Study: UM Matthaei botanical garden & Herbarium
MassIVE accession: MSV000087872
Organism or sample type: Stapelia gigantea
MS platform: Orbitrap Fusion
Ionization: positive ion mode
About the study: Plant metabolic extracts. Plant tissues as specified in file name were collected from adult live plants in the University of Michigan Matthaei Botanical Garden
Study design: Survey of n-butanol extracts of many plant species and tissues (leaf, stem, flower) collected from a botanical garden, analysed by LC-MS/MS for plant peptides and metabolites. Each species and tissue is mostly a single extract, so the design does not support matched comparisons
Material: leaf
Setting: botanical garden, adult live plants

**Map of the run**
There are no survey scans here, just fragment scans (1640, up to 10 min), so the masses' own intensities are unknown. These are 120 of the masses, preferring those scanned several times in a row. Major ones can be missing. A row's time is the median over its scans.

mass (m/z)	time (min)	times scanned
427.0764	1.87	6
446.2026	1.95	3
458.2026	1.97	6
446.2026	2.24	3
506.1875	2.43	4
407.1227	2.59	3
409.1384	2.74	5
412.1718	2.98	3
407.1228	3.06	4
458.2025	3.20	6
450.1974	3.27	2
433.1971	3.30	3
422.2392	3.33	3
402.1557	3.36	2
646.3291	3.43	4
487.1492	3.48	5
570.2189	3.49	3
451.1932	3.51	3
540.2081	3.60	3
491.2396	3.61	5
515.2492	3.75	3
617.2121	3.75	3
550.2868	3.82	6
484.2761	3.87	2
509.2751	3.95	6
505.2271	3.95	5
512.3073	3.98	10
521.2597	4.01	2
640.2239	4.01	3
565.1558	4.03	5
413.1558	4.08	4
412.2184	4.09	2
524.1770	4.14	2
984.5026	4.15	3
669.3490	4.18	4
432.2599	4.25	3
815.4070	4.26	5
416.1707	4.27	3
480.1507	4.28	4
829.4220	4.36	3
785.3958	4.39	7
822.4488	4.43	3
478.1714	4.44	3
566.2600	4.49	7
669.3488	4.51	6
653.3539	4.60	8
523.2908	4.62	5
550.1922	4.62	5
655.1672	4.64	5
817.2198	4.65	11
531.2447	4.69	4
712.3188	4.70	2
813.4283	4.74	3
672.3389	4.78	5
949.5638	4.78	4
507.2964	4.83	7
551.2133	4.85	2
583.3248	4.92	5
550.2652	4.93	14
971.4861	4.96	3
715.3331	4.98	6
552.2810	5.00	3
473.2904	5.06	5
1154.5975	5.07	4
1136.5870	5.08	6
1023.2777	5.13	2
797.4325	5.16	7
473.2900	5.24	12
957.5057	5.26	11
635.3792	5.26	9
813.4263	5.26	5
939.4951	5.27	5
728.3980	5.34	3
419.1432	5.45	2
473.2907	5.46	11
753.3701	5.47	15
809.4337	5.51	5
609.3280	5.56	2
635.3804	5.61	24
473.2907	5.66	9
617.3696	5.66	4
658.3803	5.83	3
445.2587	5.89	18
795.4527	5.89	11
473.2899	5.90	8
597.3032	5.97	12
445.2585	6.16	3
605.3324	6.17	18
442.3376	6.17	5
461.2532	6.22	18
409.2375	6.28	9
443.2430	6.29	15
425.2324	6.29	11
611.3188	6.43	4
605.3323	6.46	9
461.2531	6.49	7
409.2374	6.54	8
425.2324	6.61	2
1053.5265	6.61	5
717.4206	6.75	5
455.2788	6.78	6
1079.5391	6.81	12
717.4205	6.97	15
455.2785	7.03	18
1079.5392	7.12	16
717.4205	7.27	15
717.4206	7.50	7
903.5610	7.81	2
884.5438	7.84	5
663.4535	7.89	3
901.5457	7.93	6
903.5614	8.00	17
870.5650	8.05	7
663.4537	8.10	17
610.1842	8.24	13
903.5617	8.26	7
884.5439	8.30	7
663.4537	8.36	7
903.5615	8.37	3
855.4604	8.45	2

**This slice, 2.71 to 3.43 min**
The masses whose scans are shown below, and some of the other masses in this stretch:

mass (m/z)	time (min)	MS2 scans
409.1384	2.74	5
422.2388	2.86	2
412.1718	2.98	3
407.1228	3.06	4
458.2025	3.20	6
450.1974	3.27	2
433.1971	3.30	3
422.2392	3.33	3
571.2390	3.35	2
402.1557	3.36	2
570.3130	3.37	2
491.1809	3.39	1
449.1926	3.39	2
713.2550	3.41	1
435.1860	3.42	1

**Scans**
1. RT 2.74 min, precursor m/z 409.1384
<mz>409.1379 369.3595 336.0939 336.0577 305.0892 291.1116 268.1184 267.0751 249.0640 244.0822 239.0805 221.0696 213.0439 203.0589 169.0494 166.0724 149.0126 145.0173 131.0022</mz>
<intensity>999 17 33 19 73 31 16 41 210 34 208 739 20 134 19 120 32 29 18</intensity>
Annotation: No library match. Tentative formulas, best first: C14H25N4O8S+, score 0.19.

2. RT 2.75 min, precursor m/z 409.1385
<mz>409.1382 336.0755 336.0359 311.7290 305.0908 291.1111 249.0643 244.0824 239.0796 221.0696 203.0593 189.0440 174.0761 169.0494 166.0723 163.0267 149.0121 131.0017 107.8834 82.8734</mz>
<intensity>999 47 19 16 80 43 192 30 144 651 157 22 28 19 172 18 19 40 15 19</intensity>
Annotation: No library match. Tentative formulas, best first: C14H25N4O8S+, score 0.10.

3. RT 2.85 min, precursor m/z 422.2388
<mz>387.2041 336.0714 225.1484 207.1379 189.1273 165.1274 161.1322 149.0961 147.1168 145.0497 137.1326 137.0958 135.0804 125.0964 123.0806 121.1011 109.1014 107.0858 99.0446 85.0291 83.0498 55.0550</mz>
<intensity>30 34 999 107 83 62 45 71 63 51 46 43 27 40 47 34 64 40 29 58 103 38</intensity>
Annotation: Likely formula C19H32O9 ([M+NH4]+, ion C19H36NO9+). (p = 0.97).
Assigned peaks:
225.1484 C13H21O3+
207.1379 C13H19O2+
189.1273 C13H17O+
165.1274 C11H17O+
161.1322 C12H17+
149.0961 C10H13O+
147.1168 C11H15+
145.0497 C6H9O4+
137.1326 C10H17+
137.0958 C9H13O+
125.0964 C8H13O+
123.0806 C8H11O+
109.1014 C8H13+
85.0291 C4H5O2+
83.0498 C5H7O+

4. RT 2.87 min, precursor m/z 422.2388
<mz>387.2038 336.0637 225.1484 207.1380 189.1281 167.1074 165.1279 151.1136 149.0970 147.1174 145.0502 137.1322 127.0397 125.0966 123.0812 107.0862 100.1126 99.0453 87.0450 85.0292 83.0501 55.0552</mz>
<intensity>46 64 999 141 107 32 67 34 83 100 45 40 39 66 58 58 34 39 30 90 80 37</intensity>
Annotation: Likely formula C19H32O9 ([M+NH4]+, ion C19H36NO9+). (p = 0.95).
Assigned peaks:
225.1484 C13H21O3+
207.1380 C13H19O2+
189.1281 C13H17O+
165.1279 C11H17O+
149.0970 C10H13O+
147.1174 C11H15+
145.0502 C6H9O4+
137.1322 C10H17+
125.0966 C8H13O+
123.0812 C8H11O+
107.0862 C8H11+
85.0292 C4H5O2+
83.0501 C5H7O+

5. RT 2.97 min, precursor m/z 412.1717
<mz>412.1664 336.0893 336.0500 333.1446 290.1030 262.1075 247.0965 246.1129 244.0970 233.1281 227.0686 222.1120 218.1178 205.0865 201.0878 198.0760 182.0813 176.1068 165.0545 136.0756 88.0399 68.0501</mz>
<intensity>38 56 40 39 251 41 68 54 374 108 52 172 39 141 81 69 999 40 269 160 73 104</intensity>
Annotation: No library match. Tentative formulas, best first: C18H26N3O8+, score 0.39. By mass alone: 88.0399 C3H6NO2+, 68.0501 C4H6N+.

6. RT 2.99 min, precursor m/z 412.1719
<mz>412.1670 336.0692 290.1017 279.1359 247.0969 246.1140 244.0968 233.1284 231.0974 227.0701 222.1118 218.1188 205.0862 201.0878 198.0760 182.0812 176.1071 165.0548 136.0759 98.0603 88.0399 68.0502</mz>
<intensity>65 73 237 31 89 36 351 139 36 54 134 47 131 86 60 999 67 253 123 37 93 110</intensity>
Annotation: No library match. Tentative formulas, best first: C18H26N3O8+, score 0.42. By mass alone: 136.0759 C8H10NO+, 88.0399 C3H6NO2+, 68.0502 C4H6N+.

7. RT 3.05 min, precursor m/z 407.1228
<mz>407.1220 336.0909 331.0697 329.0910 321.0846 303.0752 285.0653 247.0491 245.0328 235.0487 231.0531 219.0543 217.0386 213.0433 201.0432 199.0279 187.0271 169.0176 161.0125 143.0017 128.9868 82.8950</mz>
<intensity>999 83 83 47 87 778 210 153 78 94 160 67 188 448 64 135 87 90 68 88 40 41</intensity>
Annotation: Reads as metal adduct ion. (p = 0.70)

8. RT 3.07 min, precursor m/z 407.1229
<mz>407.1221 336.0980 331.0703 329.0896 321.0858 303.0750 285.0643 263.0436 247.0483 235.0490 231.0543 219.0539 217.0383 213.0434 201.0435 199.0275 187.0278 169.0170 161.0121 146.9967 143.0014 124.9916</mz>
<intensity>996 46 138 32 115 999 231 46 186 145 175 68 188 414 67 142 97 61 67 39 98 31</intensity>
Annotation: Reads as metal adduct ion. (p = 0.70)

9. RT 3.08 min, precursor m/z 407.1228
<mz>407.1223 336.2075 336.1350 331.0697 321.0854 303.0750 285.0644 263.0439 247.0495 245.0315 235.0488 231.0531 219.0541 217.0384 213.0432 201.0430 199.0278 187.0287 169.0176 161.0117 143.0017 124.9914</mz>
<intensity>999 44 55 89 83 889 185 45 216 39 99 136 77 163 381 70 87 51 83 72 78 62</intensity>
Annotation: Reads as metal adduct ion. (p = 0.70)

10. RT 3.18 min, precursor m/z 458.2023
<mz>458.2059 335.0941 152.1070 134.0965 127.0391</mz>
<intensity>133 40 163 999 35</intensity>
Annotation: Likely formula C21H31NO10 ([M+H]+, ion C21H32NO10+). (p = 0.80).
Assigned peaks:
458.2059 C21H32NO10+ precursor
152.1070 C9H14NO+
134.0965 C9H12N+
Structure candidates for C21H31NO10 [M+H]+, most likely first:
17% CCc1ccc(CCOC2OC(COC(=O)CC(C)(O)CC(=O)O)C(O)C(O)C2O)nc1 (in silico)
83% not listed

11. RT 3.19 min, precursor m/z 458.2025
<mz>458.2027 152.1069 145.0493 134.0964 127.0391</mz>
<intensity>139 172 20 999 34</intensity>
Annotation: Tentative composition C21H32NO10+. (p = 0.80).
Assigned peaks:
458.2027 C21H32NO10+ precursor
152.1069 C9H14NO+
134.0964 C9H12N+

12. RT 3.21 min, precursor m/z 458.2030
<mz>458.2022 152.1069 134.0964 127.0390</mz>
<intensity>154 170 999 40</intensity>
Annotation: Tentative composition C21H32NO10+. (p = 0.80).
Assigned peaks:
458.2022 C21H32NO10+ precursor
152.1069 C9H14NO+
134.0964 C9H12N+
127.0390 C6H7O3+

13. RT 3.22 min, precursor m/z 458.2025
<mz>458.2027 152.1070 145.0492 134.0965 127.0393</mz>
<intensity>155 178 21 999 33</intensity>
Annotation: Tentative composition C21H32NO10+. (p = 0.80).
Assigned peaks:
458.2027 C21H32NO10+ precursor
152.1070 C9H14NO+
134.0965 C9H12N+

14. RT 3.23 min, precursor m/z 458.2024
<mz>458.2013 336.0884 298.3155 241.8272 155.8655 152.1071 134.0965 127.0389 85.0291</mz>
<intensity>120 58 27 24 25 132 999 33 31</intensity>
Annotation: Likely formula C21H31NO10 ([M+H]+, ion C21H32NO10+). (p = 0.80).
Assigned peaks:
458.2013 C21H32NO10+ precursor
152.1071 C9H14NO+
134.0965 C9H12N+
Structure candidates for C21H31NO10 [M+H]+, most likely first:
17% CCc1ccc(CCOC2OC(COC(=O)CC(C)(O)CC(=O)O)C(O)C(O)C2O)nc1 (in silico)
83% not listed

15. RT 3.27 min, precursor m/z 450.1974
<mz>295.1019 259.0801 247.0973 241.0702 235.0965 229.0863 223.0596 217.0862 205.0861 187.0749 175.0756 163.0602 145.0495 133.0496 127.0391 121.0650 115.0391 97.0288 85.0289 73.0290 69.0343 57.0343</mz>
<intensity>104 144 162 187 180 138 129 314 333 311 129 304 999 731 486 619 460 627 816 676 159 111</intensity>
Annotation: [M+NH4]+ of C19H28O11; a weak lead is OCC1OC(OCCc2ccc(O)cc2)C(OC2OCC(O)C(O)C2O)C(O)C1O or something close to it. (p = 0.52). Likely class: Organooxygen compounds.
Assigned peaks:
295.1019 C11H19O9+
247.0973 C14H15O4+
241.0702 C11H13O6+
235.0965 C13H15O4+
229.0863 C14H13O3+
223.0596 C11H11O5+
217.0862 C13H13O3+
205.0861 C12H13O3+
187.0749 C12H11O2+
175.0756 C11H11O2+
163.0602 C6H11O5+
145.0495 C6H9O4+
133.0496 C5H9O4+
127.0391 C6H7O3+
121.0650 C8H9O+
115.0391 C5H7O3+
97.0288 C5H5O2+
85.0289 C4H5O2+
73.0290 C3H5O2+
69.0343 C4H5O+
57.0343 C3H5O+
Structure candidates for C19H28O11 [M+NH4]+, most likely first:
29% OCC1OC(OCCc2ccc(O)cc2)C(OC2OCC(O)C(O)C2O)C(O)C1O
9% OCCc1ccc(OC2OC(COC3OCC(O)C(O)C3O)C(O)C(O)C2O)cc1
8% Oc1ccc(CCOC2OC(COC3OCC(O)C(O)C3O)C(O)C(O)C2O)cc1
3% Darendoside A, OCC1OC(OCCc2ccc(O)cc2)C(OC2OCC(O)(CO)C2O)C(O)C1O
51% not listed

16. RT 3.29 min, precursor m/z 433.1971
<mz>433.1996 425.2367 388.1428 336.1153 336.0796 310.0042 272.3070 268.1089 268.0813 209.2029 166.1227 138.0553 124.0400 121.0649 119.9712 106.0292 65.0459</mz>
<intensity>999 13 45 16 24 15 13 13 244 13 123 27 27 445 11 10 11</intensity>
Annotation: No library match. Tentative formulas, best first: C22H29N2O7+, score 0.48. By mass alone: 138.0553 C7H8NO2+, 124.0400 C6H6NO2+, 121.0649 C8H9O+.

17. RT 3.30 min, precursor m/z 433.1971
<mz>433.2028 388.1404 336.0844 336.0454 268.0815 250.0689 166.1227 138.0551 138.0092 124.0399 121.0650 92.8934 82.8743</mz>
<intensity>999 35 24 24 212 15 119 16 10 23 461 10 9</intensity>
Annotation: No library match. Tentative formulas, best first: C22H29N2O7+, score 0.50. Top candidate: [M+H]+ of C22H28N2O7. Assuming C22H29N2O7+: peaks explained: 388.1404 C20H22NO7+, 268.0815 C12H14NO6+, 166.1227 C10H16NO+, 124.0399 C6H6NO2+, 121.0650 C8H9O+.

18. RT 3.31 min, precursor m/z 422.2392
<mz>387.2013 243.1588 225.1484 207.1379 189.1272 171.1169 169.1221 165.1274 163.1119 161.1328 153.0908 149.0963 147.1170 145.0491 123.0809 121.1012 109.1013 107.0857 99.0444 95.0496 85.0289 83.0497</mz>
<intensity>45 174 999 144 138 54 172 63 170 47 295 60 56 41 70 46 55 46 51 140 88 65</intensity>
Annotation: Likely formula C19H32O9 ([M+NH4]+, ion C19H36NO9+). (p = 0.93).
Assigned peaks:
387.2013 C19H31O8+
243.1588 C13H23O4+
225.1484 C13H21O3+
207.1379 C13H19O2+
189.1272 C13H17O+
171.1169 C13H15+
169.1221 C10H17O2+
165.1274 C11H17O+
163.1119 C11H15O+
161.1328 C12H17+
153.0908 C9H13O2+
149.0963 C10H13O+
147.1170 C11H15+
145.0491 C6H9O4+
123.0809 C8H11O+
121.1012 C9H13+
109.1013 C8H13+
107.0857 C8H11+
99.0444 C5H7O2+
95.0496 C6H7O+
85.0289 C4H5O2+
83.0497 C5H7O+

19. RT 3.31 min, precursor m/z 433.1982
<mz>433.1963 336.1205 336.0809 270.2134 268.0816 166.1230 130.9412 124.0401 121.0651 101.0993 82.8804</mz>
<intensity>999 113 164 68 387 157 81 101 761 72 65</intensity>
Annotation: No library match. Tentative formulas, best first: C22H29N2O7+, score 0.12. By mass alone: 166.1230 C10H16NO+, 124.0401 C6H6NO2+, 121.0651 C8H9O+.

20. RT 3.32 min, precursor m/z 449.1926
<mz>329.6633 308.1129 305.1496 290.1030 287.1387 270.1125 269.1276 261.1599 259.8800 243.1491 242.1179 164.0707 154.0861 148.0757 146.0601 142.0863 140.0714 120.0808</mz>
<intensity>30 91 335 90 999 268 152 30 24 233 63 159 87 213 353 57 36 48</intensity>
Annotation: Tentative composition C22H29N2O8+. (p = 0.51).
Assigned peaks:
308.1129 C15H18NO6+
305.1496 C16H21N2O4+
290.1030 C15H16NO5+
287.1387 C16H19N2O3+
270.1125 C16H16NO3+
269.1276 C16H17N2O2+
243.1491 C15H19N2O+
242.1179 C15H16NO2+
164.0707 C9H10NO2+
154.0861 C8H12NO2+
148.0757 C9H10NO+
146.0601 C9H8NO+
142.0863 C7H12NO2+
120.0808 C8H10N+

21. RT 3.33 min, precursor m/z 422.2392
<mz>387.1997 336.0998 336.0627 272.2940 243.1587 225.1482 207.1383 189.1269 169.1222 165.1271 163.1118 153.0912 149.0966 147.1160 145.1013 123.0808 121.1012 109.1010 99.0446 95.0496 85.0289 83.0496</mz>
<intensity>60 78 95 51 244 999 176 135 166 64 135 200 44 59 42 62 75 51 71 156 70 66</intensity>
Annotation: Likely formula C19H32O9 ([M+NH4]+, ion C19H36NO9+). (p = 0.93).
Assigned peaks:
387.1997 C19H31O8+
243.1587 C13H23O4+
225.1482 C13H21O3+
207.1383 C13H19O2+
189.1269 C13H17O+
169.1222 C10H17O2+
165.1271 C11H17O+
163.1118 C11H15O+
153.0912 C9H13O2+
149.0966 C10H13O+
147.1160 C11H15+
145.1013 C11H13+
123.0808 C8H11O+
121.1012 C9H13+
109.1010 C8H13+
99.0446 C5H7O2+
95.0496 C6H7O+
85.0289 C4H5O2+
83.0496 C5H7O+

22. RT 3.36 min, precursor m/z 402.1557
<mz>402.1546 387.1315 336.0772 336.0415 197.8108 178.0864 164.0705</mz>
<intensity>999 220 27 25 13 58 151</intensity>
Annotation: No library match. Tentative formulas, best first: C21H24NO7+, score 0.37.

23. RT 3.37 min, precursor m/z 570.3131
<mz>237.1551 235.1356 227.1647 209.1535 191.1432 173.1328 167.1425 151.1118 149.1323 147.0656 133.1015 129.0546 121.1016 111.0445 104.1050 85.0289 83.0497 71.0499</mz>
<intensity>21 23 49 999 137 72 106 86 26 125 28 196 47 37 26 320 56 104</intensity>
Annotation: Tentative composition C25H48NO13+. (p = 0.61).
Assigned peaks:
227.1647 C13H23O3+
209.1535 C13H21O2+
191.1432 C13H19O+
173.1328 C13H17+
167.1425 C11H19O+
151.1118 C10H15O+
147.0656 C6H11O4+
129.0546 C6H9O3+
121.1016 C9H13+
85.0289 C4H5O2+
83.0497 C5H7O+
71.0499 C4H7O+

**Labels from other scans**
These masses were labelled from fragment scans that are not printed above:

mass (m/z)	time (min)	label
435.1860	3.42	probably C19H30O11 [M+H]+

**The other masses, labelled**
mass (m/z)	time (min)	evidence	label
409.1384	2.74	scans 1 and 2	unknown
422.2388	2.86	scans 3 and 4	probably C19H32O9 [M+NH4]+
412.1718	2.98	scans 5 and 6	unknown
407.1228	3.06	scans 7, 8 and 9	probably a metal adduct ion
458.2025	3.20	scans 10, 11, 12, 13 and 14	probably C21H31NO10 [M+H]+
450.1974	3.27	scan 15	tentatively OCC1OC(OCCc2ccc(O)cc2)C(OC2OCC(O)C(O)C2O)C(O)C1O or an isomer, C19H28O11 [M+NH4]+
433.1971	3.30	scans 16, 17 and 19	unknown
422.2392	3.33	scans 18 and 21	probably C19H32O9 [M+NH4]+
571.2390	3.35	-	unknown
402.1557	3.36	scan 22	unknown
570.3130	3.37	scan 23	tentatively C25H48NO13+
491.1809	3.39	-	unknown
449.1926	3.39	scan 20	tentatively C22H29N2O8+
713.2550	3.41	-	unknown